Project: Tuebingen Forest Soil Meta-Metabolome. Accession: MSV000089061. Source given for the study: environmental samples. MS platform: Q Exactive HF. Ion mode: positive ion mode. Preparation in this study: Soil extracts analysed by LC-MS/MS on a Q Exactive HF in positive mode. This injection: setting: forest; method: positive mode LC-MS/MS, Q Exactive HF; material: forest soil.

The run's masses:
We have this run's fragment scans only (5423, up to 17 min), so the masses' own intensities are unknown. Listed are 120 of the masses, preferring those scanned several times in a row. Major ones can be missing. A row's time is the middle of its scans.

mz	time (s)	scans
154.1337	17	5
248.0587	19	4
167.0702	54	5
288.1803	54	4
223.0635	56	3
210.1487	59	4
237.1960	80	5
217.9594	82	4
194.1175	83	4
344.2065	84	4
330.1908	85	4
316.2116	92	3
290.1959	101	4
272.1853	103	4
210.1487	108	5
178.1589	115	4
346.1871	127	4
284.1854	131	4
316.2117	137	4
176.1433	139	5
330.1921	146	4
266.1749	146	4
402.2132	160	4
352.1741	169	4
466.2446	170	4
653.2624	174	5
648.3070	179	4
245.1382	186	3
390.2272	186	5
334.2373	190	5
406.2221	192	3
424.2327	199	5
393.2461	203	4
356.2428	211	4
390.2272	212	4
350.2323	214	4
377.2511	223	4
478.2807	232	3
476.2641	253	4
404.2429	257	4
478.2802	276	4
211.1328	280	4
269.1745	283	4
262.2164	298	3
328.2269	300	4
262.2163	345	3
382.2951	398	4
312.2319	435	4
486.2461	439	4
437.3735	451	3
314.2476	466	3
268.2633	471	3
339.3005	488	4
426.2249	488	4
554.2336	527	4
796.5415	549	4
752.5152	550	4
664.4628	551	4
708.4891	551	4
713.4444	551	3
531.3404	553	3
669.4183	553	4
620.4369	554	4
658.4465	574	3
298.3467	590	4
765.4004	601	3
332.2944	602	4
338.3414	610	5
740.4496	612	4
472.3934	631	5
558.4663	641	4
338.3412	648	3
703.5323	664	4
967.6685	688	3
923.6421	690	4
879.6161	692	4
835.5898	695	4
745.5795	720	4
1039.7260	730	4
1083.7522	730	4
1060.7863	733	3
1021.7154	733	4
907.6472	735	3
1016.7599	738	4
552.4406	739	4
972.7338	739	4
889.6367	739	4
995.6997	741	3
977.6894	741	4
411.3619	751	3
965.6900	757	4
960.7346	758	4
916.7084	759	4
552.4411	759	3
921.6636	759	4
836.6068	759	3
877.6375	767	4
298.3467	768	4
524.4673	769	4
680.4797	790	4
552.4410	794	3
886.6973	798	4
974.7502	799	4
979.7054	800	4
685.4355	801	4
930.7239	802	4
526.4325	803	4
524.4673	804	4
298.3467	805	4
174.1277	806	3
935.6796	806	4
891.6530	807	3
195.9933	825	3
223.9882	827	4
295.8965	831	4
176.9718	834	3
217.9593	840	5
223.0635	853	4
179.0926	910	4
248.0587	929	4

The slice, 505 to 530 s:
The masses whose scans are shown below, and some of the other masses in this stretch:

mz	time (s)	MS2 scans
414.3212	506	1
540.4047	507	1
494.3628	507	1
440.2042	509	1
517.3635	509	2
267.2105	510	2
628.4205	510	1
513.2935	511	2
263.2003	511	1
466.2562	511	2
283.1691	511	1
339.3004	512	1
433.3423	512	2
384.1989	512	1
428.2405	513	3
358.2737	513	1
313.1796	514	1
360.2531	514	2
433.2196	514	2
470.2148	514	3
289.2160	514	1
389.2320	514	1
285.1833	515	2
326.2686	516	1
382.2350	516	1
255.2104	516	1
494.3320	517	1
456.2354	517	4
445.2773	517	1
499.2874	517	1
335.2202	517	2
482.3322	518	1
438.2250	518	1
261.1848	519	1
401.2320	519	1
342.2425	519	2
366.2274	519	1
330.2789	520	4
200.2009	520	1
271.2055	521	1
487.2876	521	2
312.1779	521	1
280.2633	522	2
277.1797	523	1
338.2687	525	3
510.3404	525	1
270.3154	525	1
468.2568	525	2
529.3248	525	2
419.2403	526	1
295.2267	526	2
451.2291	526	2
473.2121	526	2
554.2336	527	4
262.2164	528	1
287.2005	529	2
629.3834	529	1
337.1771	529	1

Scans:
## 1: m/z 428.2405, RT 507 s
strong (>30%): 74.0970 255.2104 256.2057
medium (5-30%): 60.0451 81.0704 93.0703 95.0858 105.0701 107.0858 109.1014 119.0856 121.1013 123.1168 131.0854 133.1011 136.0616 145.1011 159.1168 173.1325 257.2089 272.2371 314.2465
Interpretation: The ion is C23H35NNaO5+. Another ion of the same compound would help confirm this. (p = 0.91).
Annotated peaks:
  314.2465 = C19H33NNaO+
  272.2371 = C19H30N+
  256.2057 = C18H26N+
  255.2104 = C19H27+
  119.0856 = C9H11+
  109.1014 = C8H13+
  107.0858 = C8H11+
  105.0701 = C8H9+
  95.0858 = C7H11+
  93.0703 = C7H9+
  81.0704 = C6H9+
  74.0970 = C4H12N+
  60.0451 = C2H6NO+

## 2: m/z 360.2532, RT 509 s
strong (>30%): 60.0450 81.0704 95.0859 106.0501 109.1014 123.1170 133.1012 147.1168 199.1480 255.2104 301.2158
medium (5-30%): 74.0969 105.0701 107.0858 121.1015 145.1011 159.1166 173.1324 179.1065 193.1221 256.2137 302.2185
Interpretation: C22H34NO3+; most likely C22H33NO3 as [M+H]+. No structure assigned. (p = 0.95). Likely class: Prenol lipids.
Annotated peaks:
  301.2158 = C20H29O2+
  255.2104 = C19H27+
  199.1480 = C15H19+
  193.1221 = C12H17O2+
  179.1065 = C11H15O2+
  109.1014 = C8H13+
  107.0858 = C8H11+
  106.0501 = C3H8NO3+
  105.0701 = C8H9+
  95.0859 = C7H11+
  81.0704 = C6H9+
  74.0969 = C4H12N+
  60.0450 = C2H6NO+

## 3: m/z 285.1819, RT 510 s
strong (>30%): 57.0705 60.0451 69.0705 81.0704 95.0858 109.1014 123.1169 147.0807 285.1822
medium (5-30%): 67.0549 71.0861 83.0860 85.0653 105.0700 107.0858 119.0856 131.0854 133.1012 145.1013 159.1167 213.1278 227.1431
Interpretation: The ion is C17H26NaO2+. Another ion of the same compound would help confirm this. (p = 0.92).
Annotated peaks:
  285.1822 = C17H26NaO2+ (precursor)
  147.0807 = C10H11O+
  119.0856 = C9H11+
  109.1014 = C8H13+
  107.0858 = C8H11+
  105.0700 = C8H9+
  95.0858 = C7H11+
  85.0653 = C5H9O+
  83.0860 = C6H11+
  81.0704 = C6H9+
  71.0861 = C5H11+
  69.0705 = C5H9+
  67.0549 = C5H7+
  57.0705 = C4H9+

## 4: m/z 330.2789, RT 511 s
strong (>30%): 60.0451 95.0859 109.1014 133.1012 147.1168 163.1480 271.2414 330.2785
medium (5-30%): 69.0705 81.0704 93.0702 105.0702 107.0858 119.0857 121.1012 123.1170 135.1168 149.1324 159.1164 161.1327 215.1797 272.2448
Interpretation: The ion is C22H36NO+. (p = 0.97). Likely class: Prenol lipids.
Annotated peaks:
  330.2785 = C22H36NO+ (precursor)
  271.2414 = C20H31+
  215.1797 = C16H23+
  163.1480 = C12H19+
  161.1327 = C12H17+
  149.1324 = C11H17+
  119.0857 = C9H11+
  109.1014 = C8H13+
  107.0858 = C8H11+
  105.0702 = C8H9+
  95.0859 = C7H11+
  93.0702 = C7H9+
  81.0704 = C6H9+
  69.0705 = C5H9+
  60.0451 = C2H6NO+

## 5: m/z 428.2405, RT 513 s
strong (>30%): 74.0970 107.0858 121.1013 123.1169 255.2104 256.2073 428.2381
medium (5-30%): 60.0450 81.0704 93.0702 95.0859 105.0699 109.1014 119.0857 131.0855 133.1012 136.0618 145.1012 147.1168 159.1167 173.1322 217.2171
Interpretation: The ion is C23H35NNaO5+. Another ion of the same compound would help confirm this. (p = 0.95).
Annotated peaks:
  428.2381 = C23H35NNaO5+ (precursor)
  255.2104 = C19H27+
  217.2171 = C13H29O2+
  119.0857 = C9H11+
  109.1014 = C8H13+
  107.0858 = C8H11+
  105.0699 = C8H9+
  95.0859 = C7H11+
  93.0702 = C7H9+
  81.0704 = C6H9+
  74.0970 = C4H12N+
  60.0450 = C2H6NO+

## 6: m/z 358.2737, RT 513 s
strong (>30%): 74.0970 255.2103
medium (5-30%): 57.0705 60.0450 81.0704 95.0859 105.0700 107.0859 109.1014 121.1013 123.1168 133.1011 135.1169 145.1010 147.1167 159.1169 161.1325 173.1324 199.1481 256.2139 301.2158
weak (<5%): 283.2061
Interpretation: The ion is C23H36NO2+. (p = 0.94).
Annotated peaks:
  301.2158 = C20H29O2+
  283.2061 = C20H27O+
  255.2103 = C19H27+
  199.1481 = C15H19+
  161.1325 = C12H17+
  109.1014 = C8H13+
  107.0859 = C8H11+
  105.0700 = C8H9+
  95.0859 = C7H11+
  81.0704 = C6H9+
  74.0970 = C4H12N+
  60.0450 = C2H6NO+
  57.0705 = C4H9+

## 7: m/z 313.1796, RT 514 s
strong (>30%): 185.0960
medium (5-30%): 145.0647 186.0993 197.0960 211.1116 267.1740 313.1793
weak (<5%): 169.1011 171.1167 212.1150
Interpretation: The ion is C20H25O3+. (p = 1.00).
Annotated peaks:
  313.1793 = C20H25O3+ (precursor)
  267.1740 = C19H23O+
  211.1116 = C15H15O+
  197.0960 = C14H13O+
  185.0960 = C13H13O+
  145.0647 = C10H9O+

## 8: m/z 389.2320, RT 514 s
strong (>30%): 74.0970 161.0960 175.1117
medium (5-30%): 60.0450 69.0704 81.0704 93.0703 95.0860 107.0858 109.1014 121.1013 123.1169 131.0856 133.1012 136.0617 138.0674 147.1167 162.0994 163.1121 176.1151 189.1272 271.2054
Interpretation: C23H33O5+; most likely C23H32O5 as [M+H]+. No structure assigned. (p = 0.95).
Annotated peaks:
  271.2054 = C19H27O+
  189.1272 = C13H17O+
  175.1117 = C12H15O+
  163.1121 = C11H15O+
  161.0960 = C11H13O+
  138.0674 = C8H10O2+•
  109.1014 = C8H13+
  107.0858 = C8H11+
  95.0860 = C7H11+
  93.0703 = C7H9+
  81.0704 = C6H9+
  69.0704 = C5H9+

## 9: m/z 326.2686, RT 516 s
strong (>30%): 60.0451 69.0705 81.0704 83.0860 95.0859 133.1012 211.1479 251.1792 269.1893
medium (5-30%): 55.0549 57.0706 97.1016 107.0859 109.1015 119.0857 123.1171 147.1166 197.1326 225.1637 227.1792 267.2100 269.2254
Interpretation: Tentative composition C19H36NO3+. (p = 0.81).
Annotated peaks:
  227.1792 = C17H23+
  119.0857 = C9H11+
  109.1015 = C8H13+
  107.0859 = C8H11+
  97.1016 = C7H13+
  95.0859 = C7H11+
  83.0860 = C6H11+
  81.0704 = C6H9+
  69.0705 = C5H9+
  60.0451 = C2H6NO+
  57.0706 = C4H9+
  55.0549 = C4H7+

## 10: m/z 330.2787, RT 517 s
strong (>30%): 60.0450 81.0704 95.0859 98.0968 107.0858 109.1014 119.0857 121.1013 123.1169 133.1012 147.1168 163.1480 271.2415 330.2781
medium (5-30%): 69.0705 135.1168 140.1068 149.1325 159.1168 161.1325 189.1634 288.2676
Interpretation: The ion is C22H36NO+. (p = 0.97). Likely class: Prenol lipids.
Annotated peaks:
  330.2781 = C22H36NO+ (precursor)
  271.2415 = C20H31+
  189.1634 = C14H21+
  163.1480 = C12H19+
  161.1325 = C12H17+
  149.1325 = C11H17+
  140.1068 = C8H14NO+
  119.0857 = C9H11+
  109.1014 = C8H13+
  107.0858 = C8H11+
  98.0968 = C6H12N+
  95.0859 = C7H11+
  81.0704 = C6H9+
  69.0705 = C5H9+
  60.0450 = C2H6NO+

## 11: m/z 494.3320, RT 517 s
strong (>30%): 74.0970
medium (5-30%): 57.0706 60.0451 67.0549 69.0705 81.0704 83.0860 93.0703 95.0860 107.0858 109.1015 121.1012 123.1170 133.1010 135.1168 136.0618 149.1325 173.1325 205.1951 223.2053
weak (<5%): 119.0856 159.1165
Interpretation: Candidate ion formulas, none certain: C24H48NO9+, score 0.70. Under C24H48NO9+: assigned ions: 223.2053 C15H27O+, 205.1951 C15H25+, 149.1325 C11H17+, 119.0856 C9H11+, 109.1015 C8H13+, 107.0858 C8H11+, 95.0860 C7H11+, 93.0703 C7H9+, 83.0860 C6H11+, 81.0704 C6H9+, 69.0705 C5H9+, 67.0549 C5H7+, 57.0706 C4H9+.

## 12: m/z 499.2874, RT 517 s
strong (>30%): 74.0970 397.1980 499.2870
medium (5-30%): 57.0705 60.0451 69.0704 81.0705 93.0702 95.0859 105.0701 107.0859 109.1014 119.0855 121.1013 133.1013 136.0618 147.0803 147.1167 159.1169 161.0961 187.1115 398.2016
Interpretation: Low-mass fragments fit 147.0803 C10H11O+, 119.0855 C9H11+, 109.1014 C8H13+, 107.0859 C8H11+, 105.0701 C8H9+, 95.0859 C7H11+, 93.0702 C7H9+, 69.0704 C5H9+.

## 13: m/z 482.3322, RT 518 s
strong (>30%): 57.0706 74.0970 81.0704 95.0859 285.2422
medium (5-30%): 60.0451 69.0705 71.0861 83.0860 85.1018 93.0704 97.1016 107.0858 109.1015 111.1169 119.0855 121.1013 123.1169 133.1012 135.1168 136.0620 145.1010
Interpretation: Low-mass fragments fit 119.0855 C9H11+, 111.1169 C8H15+, 109.1015 C8H13+, 107.0858 C8H11+, 97.1016 C7H13+, 95.0859 C7H11+, 93.0704 C7H9+, 83.0860 C6H11+, 81.0704 C6H9+.

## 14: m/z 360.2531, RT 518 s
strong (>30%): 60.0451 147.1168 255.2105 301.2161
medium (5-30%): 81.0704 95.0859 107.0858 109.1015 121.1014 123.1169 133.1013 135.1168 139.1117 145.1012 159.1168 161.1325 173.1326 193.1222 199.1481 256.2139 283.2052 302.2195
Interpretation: C22H34NO3+; most likely C22H33NO3 as [M+H]+. No structure assigned. (p = 0.96).
Annotated peaks:
  301.2161 = C20H29O2+
  283.2052 = C20H27O+
  255.2105 = C19H27+
  199.1481 = C15H19+
  193.1222 = C12H17O2+
  161.1325 = C12H17+
  139.1117 = C9H15O+
  109.1015 = C8H13+
  107.0858 = C8H11+
  95.0859 = C7H11+
  81.0704 = C6H9+
  60.0451 = C2H6NO+

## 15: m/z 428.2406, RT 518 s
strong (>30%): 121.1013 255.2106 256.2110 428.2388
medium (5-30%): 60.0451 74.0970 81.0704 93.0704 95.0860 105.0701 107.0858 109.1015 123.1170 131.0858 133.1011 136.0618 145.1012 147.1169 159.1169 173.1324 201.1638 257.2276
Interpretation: The ion is C23H35NNaO5+. Another ion of the same compound would help confirm this. (p = 0.91).
Annotated peaks:
  428.2388 = C23H35NNaO5+ (precursor)
  257.2276 = C19H29+
  255.2106 = C19H27+
  201.1638 = C15H21+
  109.1015 = C8H13+
  107.0858 = C8H11+
  105.0701 = C8H9+
  95.0860 = C7H11+
  93.0704 = C7H9+
  81.0704 = C6H9+
  74.0970 = C4H12N+
  60.0451 = C2H6NO+

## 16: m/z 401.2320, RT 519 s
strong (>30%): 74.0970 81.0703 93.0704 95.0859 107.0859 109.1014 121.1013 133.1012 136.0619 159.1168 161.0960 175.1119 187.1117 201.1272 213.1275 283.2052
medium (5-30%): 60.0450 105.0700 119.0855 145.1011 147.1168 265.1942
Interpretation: C24H33O5+; most likely C24H32O5 as [M+H]+. No structure assigned. (p = 0.83).
Annotated peaks:
  283.2052 = C20H27O+
  213.1275 = C15H17O+
  201.1272 = C14H17O+
  187.1117 = C13H15O+
  175.1119 = C12H15O+
  161.0960 = C11H13O+
  119.0855 = C9H11+
  109.1014 = C8H13+
  107.0859 = C8H11+
  105.0700 = C8H9+
  95.0859 = C7H11+
  93.0704 = C7H9+
  81.0703 = C6H9+

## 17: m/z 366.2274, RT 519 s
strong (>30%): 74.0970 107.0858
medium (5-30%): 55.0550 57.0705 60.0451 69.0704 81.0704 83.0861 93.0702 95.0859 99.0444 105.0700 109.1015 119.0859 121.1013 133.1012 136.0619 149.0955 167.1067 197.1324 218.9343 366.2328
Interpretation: The ion is C20H32NO5+. (p = 1.00).
Annotated peaks:
  197.1324 = C15H17+
  167.1067 = C10H15O2+
  149.0955 = C10H13O+
  119.0859 = C9H11+
  109.1015 = C8H13+
  107.0858 = C8H11+
  105.0700 = C8H9+
  99.0444 = C5H7O2+
  95.0859 = C7H11+
  93.0702 = C7H9+
  83.0861 = C6H11+
  81.0704 = C6H9+
  69.0704 = C5H9+
  57.0705 = C4H9+
  55.0550 = C4H7+

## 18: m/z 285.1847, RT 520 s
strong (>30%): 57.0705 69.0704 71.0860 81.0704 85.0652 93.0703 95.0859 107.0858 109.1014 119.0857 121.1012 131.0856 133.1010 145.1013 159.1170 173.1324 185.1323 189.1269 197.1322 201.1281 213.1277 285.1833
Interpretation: Low-mass fragments fit 119.0857 C9H11+, 109.1014 C8H13+, 107.0858 C8H11+, 95.0859 C7H11+, 93.0703 C7H9+, 85.0652 C5H9O+, 81.0704 C6H9+, 71.0860 C5H11+.

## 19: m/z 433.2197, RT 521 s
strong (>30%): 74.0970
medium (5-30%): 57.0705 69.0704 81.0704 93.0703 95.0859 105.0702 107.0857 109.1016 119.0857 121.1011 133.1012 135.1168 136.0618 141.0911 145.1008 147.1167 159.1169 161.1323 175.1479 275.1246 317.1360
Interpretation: Tentative composition C22H34NaO7+. Another ion of the same compound would help confirm this. Much of the strong signal is not assigned to this ion.

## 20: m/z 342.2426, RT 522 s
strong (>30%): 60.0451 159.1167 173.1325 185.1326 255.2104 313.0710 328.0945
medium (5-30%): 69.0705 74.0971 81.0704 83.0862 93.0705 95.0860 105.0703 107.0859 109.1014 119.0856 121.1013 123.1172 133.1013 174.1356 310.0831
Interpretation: C22H32NO2+; most likely C22H31NO2 as [M+H]+. No structure assigned. (p = 0.84).
Annotated peaks:
  255.2104 = C19H27+
  185.1326 = C14H17+
  119.0856 = C9H11+
  109.1014 = C8H13+
  107.0859 = C8H11+
  105.0703 = C8H9+
  95.0860 = C7H11+
  93.0705 = C7H9+
  83.0862 = C6H11+
  81.0704 = C6H9+
  74.0971 = C4H12N+
  69.0705 = C5H9+
  60.0451 = C2H6NO+
Candidates for C22H31NO2 [M+H]+, with the chance of each:
  CC(=O)NC(=O)C1(C)CCCC2(C)c3ccc(C(C)C)cc3CCC12 (in silico), p=0.12
  other, p=0.88

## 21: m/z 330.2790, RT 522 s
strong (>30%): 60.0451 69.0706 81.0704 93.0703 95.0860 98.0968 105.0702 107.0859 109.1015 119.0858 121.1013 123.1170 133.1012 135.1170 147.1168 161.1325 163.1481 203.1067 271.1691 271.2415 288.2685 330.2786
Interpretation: The ion is C22H36NO+. (p = 0.97). Likely class: Prenol lipids.
Annotated peaks:
  330.2786 = C22H36NO+ (precursor)
  288.2685 = C20H34N+
  271.2415 = C20H31+
  163.1481 = C12H19+
  161.1325 = C12H17+
  119.0858 = C9H11+
  109.1015 = C8H13+
  107.0859 = C8H11+
  105.0702 = C8H9+
  98.0968 = C6H12N+
  95.0860 = C7H11+
  93.0703 = C7H9+
  81.0704 = C6H9+
  69.0706 = C5H9+
  60.0451 = C2H6NO+

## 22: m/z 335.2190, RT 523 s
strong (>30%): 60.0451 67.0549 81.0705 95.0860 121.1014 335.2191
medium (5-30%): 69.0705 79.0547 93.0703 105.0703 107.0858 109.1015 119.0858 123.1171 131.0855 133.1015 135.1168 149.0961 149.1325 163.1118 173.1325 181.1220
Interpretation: C18H32NaO4+; most likely C18H32O4 as [M+Na]+. No structure assigned. (p = 0.72).
Annotated peaks:
  335.2191 = C18H32NaO4+ (precursor)
  181.1220 = C11H17O2+
  163.1118 = C11H15O+
  149.1325 = C11H17+
  149.0961 = C10H13O+
  119.0858 = C9H11+
  109.1015 = C8H13+
  107.0858 = C8H11+
  105.0703 = C8H9+
  95.0860 = C7H11+
  93.0703 = C7H9+
  81.0705 = C6H9+
  79.0547 = C6H7+
  69.0705 = C5H9+
  67.0549 = C5H7+

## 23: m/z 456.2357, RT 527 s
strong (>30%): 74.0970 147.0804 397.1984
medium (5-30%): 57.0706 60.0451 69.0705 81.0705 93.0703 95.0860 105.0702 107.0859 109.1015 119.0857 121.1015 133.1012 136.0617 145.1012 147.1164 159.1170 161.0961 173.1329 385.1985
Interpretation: Tentative composition C24H35NNaO6+. Another ion of the same compound would help confirm this. (p = 0.81).
Annotated peaks:
  397.1984 = C22H30NaO5+
  385.1985 = C21H30NaO5+
  161.0961 = C11H13O+
  147.0804 = C10H11O+
  119.0857 = C9H11+
  109.1015 = C8H13+
  107.0859 = C8H11+
  105.0702 = C8H9+
  95.0860 = C7H11+
  93.0703 = C7H9+
  81.0705 = C6H9+
  74.0970 = C4H12N+
  69.0705 = C5H9+
  60.0451 = C2H6NO+
  57.0706 = C4H9+

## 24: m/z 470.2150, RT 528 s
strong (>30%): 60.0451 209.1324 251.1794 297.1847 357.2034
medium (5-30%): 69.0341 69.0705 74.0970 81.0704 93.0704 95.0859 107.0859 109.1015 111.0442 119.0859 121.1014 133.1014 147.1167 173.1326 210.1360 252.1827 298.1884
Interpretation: Low-mass fragments fit 119.0859 C9H11+, 111.0442 C6H7O2+, 109.1015 C8H13+, 107.0859 C8H11+, 95.0859 C7H11+, 93.0704 C7H9+, 81.0704 C6H9+, 69.0341 C4H5O+.

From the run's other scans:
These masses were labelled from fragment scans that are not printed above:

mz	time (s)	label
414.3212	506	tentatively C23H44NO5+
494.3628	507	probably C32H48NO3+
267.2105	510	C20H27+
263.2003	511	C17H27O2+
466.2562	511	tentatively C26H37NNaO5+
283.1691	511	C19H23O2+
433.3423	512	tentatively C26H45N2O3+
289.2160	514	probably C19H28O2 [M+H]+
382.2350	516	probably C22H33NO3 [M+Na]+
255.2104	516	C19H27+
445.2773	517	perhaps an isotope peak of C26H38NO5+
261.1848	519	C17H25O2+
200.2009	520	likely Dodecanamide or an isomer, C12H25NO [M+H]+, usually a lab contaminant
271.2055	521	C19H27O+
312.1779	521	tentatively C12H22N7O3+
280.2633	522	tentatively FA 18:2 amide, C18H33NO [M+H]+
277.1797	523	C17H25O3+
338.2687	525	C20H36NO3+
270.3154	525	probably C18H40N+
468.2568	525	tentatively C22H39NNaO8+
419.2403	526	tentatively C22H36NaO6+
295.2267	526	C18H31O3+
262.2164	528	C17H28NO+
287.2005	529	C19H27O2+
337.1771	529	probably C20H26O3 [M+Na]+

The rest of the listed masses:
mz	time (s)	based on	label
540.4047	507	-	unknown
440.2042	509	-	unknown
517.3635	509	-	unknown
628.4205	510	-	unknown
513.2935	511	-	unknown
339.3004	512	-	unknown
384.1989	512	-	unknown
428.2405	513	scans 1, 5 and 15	probably C23H35NNaO5+
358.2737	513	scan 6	C23H36NO2+
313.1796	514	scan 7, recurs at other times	C20H25O3+ (perhaps background, or a peak's tail)
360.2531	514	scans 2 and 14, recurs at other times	probably C22H33NO3 [M+H]+ (perhaps background, or a peak's tail)
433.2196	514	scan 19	tentatively C22H34NaO7+ (the spectrum may be mixed)
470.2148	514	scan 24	unknown
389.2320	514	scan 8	probably C23H32O5 [M+H]+
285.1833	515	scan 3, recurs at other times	probably C17H26NaO2+ (perhaps background, or a peak's tail)
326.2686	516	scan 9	tentatively C19H36NO3+
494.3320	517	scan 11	unknown
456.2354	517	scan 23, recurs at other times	tentatively C24H35NNaO6+ (perhaps background, or a peak's tail)
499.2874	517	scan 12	unknown
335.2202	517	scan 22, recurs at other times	probably C18H32O4 [M+Na]+ (perhaps background, or a peak's tail)
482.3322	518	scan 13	unknown
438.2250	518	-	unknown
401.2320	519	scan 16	probably C24H32O5 [M+H]+
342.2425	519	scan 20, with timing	probably [M+H-H2O]+ of the molecule that gives 382.2350 (C22H33NO3)
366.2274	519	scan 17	C20H32NO5+
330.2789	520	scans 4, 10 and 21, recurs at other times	C22H36NO+ (perhaps background, or a peak's tail)
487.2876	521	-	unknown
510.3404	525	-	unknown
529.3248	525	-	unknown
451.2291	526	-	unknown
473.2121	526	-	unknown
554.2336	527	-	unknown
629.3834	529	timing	probably [2M+H]+ of the molecule that gives 337.1771 (C20H26O3)

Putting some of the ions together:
- At 516 s, 2 masses probably come from one molecule, C22H33NO3: 382.2350 [M+Na]+ and 342.2425 [M+H-H2O]+.
- At 529 s, 2 masses probably come from one molecule, C20H26O3: 337.1771 [M+Na]+ and 629.3834 [2M+H]+.